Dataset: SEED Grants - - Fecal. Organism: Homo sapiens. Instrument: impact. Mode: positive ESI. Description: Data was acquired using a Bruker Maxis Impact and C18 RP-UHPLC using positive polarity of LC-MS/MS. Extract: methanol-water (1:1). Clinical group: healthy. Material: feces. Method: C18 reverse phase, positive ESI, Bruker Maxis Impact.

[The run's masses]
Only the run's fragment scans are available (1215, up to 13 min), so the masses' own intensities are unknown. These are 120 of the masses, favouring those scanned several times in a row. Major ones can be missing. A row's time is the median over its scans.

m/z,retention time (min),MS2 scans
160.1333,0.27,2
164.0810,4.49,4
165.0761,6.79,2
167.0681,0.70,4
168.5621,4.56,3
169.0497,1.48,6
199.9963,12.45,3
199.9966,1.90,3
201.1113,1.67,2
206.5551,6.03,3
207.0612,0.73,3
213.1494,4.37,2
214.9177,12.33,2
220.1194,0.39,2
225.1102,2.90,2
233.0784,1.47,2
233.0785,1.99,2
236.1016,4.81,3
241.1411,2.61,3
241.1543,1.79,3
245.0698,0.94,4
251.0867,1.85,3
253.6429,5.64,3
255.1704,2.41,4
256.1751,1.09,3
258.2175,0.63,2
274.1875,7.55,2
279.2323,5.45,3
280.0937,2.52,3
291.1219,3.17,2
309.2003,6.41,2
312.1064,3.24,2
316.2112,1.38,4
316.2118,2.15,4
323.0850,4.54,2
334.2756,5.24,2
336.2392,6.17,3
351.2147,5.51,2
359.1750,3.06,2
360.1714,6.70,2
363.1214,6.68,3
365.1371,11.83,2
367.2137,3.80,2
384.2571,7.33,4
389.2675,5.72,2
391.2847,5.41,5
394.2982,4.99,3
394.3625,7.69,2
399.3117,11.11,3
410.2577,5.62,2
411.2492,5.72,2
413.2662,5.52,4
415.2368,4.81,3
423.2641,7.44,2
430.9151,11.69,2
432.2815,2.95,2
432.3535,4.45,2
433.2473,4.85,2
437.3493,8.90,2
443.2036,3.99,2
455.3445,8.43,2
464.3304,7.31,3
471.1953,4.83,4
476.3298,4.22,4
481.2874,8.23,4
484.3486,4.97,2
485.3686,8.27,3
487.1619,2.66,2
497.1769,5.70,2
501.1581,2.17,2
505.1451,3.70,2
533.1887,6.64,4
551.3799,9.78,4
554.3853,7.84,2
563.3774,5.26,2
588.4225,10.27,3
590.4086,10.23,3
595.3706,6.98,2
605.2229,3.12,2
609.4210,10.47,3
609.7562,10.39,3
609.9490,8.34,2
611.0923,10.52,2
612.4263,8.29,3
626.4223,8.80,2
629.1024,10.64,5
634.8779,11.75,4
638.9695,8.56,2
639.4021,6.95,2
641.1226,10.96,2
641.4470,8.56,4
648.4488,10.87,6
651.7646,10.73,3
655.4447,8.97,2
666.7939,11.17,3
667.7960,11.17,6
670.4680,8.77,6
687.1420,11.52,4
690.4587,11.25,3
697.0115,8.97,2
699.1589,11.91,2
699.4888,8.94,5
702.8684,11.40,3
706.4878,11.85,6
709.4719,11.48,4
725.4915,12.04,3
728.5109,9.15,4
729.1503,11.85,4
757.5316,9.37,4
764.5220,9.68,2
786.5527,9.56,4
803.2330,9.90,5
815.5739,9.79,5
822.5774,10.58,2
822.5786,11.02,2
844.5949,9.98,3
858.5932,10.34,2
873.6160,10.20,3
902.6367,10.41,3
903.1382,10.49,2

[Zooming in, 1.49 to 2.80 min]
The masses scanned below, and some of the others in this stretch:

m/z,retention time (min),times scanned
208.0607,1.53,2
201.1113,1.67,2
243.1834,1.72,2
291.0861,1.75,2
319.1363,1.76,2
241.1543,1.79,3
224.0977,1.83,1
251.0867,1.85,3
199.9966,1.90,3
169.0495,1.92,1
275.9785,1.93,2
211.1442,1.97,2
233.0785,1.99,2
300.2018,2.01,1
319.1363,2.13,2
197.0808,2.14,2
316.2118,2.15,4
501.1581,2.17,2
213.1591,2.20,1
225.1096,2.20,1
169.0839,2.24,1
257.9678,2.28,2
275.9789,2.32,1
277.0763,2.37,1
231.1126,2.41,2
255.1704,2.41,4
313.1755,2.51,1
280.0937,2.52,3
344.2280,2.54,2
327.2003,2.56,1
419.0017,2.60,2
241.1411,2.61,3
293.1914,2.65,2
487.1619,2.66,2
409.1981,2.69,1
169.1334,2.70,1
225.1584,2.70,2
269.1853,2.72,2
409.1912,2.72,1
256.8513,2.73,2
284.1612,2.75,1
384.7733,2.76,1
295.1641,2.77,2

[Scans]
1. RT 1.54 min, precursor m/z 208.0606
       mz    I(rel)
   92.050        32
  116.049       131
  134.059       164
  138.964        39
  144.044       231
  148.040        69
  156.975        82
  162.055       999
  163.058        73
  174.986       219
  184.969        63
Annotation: Precursor loses CH2O2 to 162.055, CH2O2 + H2O to 144.044, C2H2O3 to 134.059. C10H10NO4+; most likely C10H9NO4 as [M+H]+. No structure assigned. A better scan would help confirm this. Estimated probability 0.93.
Structure candidates for C10H9NO4 [M+H]+, most likely first: 2-(7-hydroxy-2-oxo-1,3-dihydroindol-3-yl)acetic acid, O=C(O)CC1C(=O)Nc2c(O)cccc21 (12%); 2-(6-hydroxy-2-oxo-1,3-dihydroindol-3-yl)acetic acid, O=C(O)CC1C(=O)Nc2cc(O)ccc21 (4%); 2-(5-hydroxy-2-oxo-1,3-dihydroindol-3-yl)acetic acid, O=C(O)CC1C(=O)Nc2ccc(O)cc21 (in silico) (3%); something else (81%)

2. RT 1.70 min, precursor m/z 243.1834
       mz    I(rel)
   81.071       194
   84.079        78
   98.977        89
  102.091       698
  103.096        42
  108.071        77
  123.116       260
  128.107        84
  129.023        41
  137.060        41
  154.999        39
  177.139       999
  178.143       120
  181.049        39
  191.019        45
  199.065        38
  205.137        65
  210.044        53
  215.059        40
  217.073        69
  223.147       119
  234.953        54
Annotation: Small ions: 84.079 C5H10N+, 81.071 C6H9+. No confident formula. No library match.

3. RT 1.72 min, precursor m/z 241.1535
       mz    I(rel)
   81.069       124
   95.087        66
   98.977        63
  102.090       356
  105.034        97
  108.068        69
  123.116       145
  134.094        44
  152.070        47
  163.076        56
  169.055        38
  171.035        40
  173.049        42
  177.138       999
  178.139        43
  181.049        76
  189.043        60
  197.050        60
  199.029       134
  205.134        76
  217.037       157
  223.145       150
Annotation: Precursor loses CH2O2 + H2O to 177.138. Small ions: 95.087 C7H11+. Tentative formulas, best first: C12H21N2O3+, score 0.77. The first would be C12H20N2O3 as [M+H]+. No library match.

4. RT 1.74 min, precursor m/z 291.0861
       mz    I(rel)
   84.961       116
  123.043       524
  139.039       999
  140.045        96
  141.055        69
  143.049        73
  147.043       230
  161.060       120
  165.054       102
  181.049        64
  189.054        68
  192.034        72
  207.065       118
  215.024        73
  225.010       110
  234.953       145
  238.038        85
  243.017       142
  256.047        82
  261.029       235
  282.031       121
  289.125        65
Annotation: Ion formula C15H15O6+; adduct and structure open. Estimated probability 1.00.
Structure candidates for C15H14O6 [M+H]+, most likely first: epicatechin, Oc1cc(O)c2c(c1)OC(c1ccc(O)c(O)c1)C(O)C2 (36%); 3`,4,4`,5,7-Pentahydroxyflavan, Oc1cc(O)c2c(c1)OC(c1ccc(O)c(O)c1)CC2O (5%); something else (59%)

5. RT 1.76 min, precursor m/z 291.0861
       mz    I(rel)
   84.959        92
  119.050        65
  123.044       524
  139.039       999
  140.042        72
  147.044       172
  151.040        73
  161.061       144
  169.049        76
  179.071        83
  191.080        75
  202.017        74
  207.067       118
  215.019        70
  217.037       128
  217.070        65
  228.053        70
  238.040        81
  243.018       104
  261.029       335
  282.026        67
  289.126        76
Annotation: [M+H]+ of C15H14O6; a weak lead is epicatechin, Oc1cc(O)c2c(c1)OC(c1ccc(O)c(O)c1)C(O)C2 or something close to it. Estimated probability 0.56.
Structure candidates for C15H14O6 [M+H]+, most likely first: epicatechin, Oc1cc(O)c2c(c1)OC(c1ccc(O)c(O)c1)C(O)C2 (36%); 3`,4,4`,5,7-Pentahydroxyflavan, Oc1cc(O)c2c(c1)OC(c1ccc(O)c(O)c1)CC2O (4%); 2-(2,3-dihydroxyphenyl)-3,4-dihydro-2H-chromene-3,5,7-triol, Oc1cc(O)c2c(c1)OC(c1cccc(O)c1O)C(O)C2 (3%); something else (57%)

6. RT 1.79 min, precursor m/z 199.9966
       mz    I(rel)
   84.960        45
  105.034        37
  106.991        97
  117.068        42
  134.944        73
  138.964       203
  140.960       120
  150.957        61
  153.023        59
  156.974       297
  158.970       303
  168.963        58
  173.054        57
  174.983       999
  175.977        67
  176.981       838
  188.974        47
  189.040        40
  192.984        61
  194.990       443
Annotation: Likely inorganic or metal-containing ion. Estimated probability 0.80.

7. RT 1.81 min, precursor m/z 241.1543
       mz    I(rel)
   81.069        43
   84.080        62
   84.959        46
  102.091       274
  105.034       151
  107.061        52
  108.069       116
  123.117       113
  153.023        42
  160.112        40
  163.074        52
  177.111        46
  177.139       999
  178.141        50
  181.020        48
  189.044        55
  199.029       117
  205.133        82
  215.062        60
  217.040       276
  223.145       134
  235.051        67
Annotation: Precursor loses H2O to 223.145, CH2O2 + H2O to 177.139. Small ions: 84.080 C5H10N+. Tentative formulas, best first: C12H21N2O3+, score 0.77. The first would be C12H20N2O3 as [M+H]+. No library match.

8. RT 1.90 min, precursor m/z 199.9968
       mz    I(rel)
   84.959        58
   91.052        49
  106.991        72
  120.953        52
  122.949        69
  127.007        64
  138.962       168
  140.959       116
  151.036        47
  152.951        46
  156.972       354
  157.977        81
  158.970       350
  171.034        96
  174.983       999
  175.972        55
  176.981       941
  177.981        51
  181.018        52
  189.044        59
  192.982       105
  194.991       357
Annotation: Likely inorganic or metal-containing ion. Estimated probability 0.80.

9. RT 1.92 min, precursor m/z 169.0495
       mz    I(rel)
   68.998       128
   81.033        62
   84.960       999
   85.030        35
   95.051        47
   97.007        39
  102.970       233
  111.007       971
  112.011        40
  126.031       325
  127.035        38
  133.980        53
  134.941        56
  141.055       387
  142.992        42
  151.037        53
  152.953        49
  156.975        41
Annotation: Precursor loses CO to 141.055. C8H9O4+; most likely C8H8O4 as [M+H]+. No structure assigned. A better scan would help confirm this. Estimated probability 0.92.

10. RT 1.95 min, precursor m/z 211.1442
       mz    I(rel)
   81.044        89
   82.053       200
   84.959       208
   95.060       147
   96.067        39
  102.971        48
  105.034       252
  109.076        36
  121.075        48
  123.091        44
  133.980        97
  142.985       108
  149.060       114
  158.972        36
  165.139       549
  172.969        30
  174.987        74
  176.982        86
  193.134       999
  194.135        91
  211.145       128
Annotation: C11H19N2O2+; most likely C11H18N2O2 as [M+H]+. No structure assigned. Estimated probability 0.99.
Structure candidates for C11H18N2O2 [M+H]+, most likely first: 8-(1H-imidazol-2-yl)octanoic acid, O=C(O)CCCCCCCc1ncc[nH]1 (15%); 8-(1H-imidazol-5-yl)octanoic acid, O=C(O)CCCCCCCc1cnc[nH]1 (7%); 7-(1-methylimidazol-2-yl)heptanoic acid, Cn1ccnc1CCCCCCC(=O)O (4%); something else (74%)

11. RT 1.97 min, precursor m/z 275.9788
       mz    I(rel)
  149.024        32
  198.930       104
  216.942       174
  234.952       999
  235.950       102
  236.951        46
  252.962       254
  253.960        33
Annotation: Likely inorganic or metal-containing ion. Estimated probability 0.80.

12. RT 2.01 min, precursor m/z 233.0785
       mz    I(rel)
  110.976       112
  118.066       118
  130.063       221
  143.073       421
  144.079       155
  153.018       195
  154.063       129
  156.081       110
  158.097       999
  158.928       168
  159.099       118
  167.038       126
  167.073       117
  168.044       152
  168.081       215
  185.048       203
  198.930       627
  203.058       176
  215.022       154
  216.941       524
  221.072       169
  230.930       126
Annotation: Ion formula probably C11H14NaO4+. This ion alone may not settle the call. Some main peaks are unassigned, so the spectrum may be mixed.

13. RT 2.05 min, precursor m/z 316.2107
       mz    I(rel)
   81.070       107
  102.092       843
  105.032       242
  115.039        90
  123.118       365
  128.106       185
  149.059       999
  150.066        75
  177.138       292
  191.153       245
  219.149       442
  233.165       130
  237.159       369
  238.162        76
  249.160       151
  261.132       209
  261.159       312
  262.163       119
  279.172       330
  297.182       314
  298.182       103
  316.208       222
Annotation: C16H30NO5+; most likely C16H29NO5 as [M+H]+. No structure assigned. A better scan would help confirm this. Estimated probability 0.77.
Structure candidates for C16H29NO5 [M+H]+, most likely first: COC(=O)CCC(=O)OCCN1C(C)(C)CC(O)CC1(C)C (15%); COC(=O)CCC(=O)OC1CC(C)(C)N(CCO)C(C)(C)C1 (in silico) (4%); something else (81%)

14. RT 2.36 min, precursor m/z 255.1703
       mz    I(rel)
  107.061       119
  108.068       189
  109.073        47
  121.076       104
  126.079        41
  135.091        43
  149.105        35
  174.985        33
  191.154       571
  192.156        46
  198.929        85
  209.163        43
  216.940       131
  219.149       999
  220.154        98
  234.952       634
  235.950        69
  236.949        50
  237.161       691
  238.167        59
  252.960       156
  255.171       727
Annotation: Peaks explained: 237.161 C13H21N2O2+, 219.149 C13H19N2O+. C13H23N2O3+; most likely C13H22N2O3 as [M+H]+. No structure assigned. Estimated probability 0.98.

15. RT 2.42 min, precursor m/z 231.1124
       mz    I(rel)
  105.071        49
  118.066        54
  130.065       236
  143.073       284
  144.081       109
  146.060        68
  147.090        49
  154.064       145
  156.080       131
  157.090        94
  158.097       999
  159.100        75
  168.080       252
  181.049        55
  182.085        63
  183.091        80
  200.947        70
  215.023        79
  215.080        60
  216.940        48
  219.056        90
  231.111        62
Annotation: Marker ions: 130.065 indolylmethyl (quinolinium). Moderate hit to Tetrahydroharman-3-carboxylic acid, CC1NC(C(=O)O)Cc2c1[nH]c1ccccc21; C13H14N2O2 as [M+H]+. The formula is firmer than the structure.

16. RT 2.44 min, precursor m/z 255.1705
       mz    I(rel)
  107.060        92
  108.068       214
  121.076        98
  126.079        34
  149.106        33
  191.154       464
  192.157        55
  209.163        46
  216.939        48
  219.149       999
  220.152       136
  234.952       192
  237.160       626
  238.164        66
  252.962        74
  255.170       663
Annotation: Peaks explained: 237.160 C13H21N2O2+, 219.149 C13H19N2O+, 191.154 C12H19N2+, 121.076 C7H9N2+. Ion formula C13H23N2O3+; adduct and structure open. Estimated probability 0.98.
Structure candidates for C13H22N2O3 [M+H]+, most likely first: O=C(O)CCCCCCCCC(O)c1cnc[nH]1 (in silico) (11%); something else (89%)

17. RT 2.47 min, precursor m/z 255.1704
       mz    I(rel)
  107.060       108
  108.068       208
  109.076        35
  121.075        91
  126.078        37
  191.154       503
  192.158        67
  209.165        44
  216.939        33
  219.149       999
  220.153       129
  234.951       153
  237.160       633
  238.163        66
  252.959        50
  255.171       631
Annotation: C13H23N2O3+; most likely C13H22N2O3 as [M+H]+. No structure assigned. Estimated probability 0.98.

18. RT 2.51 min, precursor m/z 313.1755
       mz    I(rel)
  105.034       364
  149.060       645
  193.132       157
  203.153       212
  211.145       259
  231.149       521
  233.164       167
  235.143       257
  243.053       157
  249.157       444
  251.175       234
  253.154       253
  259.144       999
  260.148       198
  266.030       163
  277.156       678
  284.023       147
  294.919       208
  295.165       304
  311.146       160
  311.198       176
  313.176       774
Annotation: Ion formula C15H25N2O5+; adduct and structure open. Estimated probability 0.95.

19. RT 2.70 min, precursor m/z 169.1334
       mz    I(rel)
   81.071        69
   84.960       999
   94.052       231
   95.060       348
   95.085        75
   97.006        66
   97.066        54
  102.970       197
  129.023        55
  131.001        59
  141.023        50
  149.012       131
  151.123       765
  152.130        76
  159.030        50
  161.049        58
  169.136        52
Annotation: Precursor loses H2O to 151.123. Fragments: 151.123 C9H15N2+, 95.060 C5H7N2+. C9H17N2O+; most likely C9H16N2O as [M+H]+. No structure assigned. Estimated probability 0.96.
Structure candidates for C9H16N2O [M+H]+, most likely first: (2-pentyl-1H-imidazol-5-yl)methanol, CCCCCc1ncc(CO)[nH]1 (49%); (5-pentyl-1H-imidazol-2-yl)methanol, CCCCCc1cnc(CO)[nH]1 (8%); [2-(3-methylbutyl)-1H-imidazol-5-yl]methanol, CC(C)CCc1ncc(CO)[nH]1 (3%); something else (40%)

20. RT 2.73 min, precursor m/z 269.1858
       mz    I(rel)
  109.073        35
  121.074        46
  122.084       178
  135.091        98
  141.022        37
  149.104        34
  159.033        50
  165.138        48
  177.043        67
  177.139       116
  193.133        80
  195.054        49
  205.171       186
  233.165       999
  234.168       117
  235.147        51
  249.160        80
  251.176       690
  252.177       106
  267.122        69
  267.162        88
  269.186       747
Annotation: Ion formula probably C14H25N2O3+. Estimated probability 0.60.

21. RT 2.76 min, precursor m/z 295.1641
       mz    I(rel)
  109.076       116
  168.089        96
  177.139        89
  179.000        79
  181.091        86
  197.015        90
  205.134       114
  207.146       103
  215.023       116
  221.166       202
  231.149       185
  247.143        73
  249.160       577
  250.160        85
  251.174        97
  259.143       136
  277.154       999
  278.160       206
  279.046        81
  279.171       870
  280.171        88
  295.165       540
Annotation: Precursor loses H2O to 277.154, 2 H2O to 259.143, CH2O2 to 249.160, CH2O2 + H2O to 231.149. Fragment formulas: 277.154 C15H21N2O3+, 249.160 C14H21N2O2+, 231.149 C14H19N2O+, 221.166 C13H21N2O+. Ion formula probably C15H23N2O4+. Estimated probability 0.55.

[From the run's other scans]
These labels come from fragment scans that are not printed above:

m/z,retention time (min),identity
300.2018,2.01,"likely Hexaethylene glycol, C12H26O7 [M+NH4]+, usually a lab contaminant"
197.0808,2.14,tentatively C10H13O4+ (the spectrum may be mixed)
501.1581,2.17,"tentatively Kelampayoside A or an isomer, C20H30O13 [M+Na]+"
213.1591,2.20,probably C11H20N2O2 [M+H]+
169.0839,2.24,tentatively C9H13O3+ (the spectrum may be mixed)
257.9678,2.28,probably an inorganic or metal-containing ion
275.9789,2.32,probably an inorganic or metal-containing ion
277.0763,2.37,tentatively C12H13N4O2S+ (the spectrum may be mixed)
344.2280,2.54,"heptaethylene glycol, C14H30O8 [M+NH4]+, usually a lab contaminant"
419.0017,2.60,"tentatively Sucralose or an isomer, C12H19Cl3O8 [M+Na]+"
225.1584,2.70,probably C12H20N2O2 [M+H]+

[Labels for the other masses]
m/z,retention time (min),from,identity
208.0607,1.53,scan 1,probably C10H9NO4 [M+H]+
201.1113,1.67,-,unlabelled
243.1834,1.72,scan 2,unlabelled
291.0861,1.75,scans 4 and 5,"tentatively epicatechin or an isomer, C15H14O6 [M+H]+"
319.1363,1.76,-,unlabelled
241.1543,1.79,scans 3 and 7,unlabelled
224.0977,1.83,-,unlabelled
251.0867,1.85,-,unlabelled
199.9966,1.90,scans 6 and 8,probably an inorganic or metal-containing ion
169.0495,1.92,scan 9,probably C8H8O4 [M+H]+
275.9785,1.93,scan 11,probably an inorganic or metal-containing ion
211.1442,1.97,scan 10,probably C11H18N2O2 [M+H]+
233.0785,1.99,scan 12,tentatively C11H14NaO4+ (the spectrum may be mixed)
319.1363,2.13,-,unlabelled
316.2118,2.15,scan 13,probably C16H29NO5 [M+H]+
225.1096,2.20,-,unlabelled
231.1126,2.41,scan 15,"tentatively Tetrahydroharman-3-carboxylic acid or an isomer, C13H14N2O2 [M+H]+"
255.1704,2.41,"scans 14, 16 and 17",probably C13H22N2O3 [M+H]+
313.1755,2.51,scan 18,C15H25N2O5+
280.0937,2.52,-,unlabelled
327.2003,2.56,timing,"probably [M+H]+ of the molecule that gives 344.2280 (heptaethylene glycol), usually a lab contaminant"
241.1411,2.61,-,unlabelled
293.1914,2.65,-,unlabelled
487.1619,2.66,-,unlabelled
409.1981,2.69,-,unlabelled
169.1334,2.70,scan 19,probably C9H16N2O [M+H]+
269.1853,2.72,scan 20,tentatively C14H25N2O3+
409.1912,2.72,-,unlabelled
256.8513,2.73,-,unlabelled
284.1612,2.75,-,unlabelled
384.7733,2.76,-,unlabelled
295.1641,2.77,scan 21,tentatively C15H23N2O4+

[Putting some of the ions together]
- At 2.54 min, 2 masses probably come from one molecule, heptaethylene glycol (C14H30O8), usually a lab contaminant: 344.2280 [M+NH4]+ and 327.2003 [M+H]+.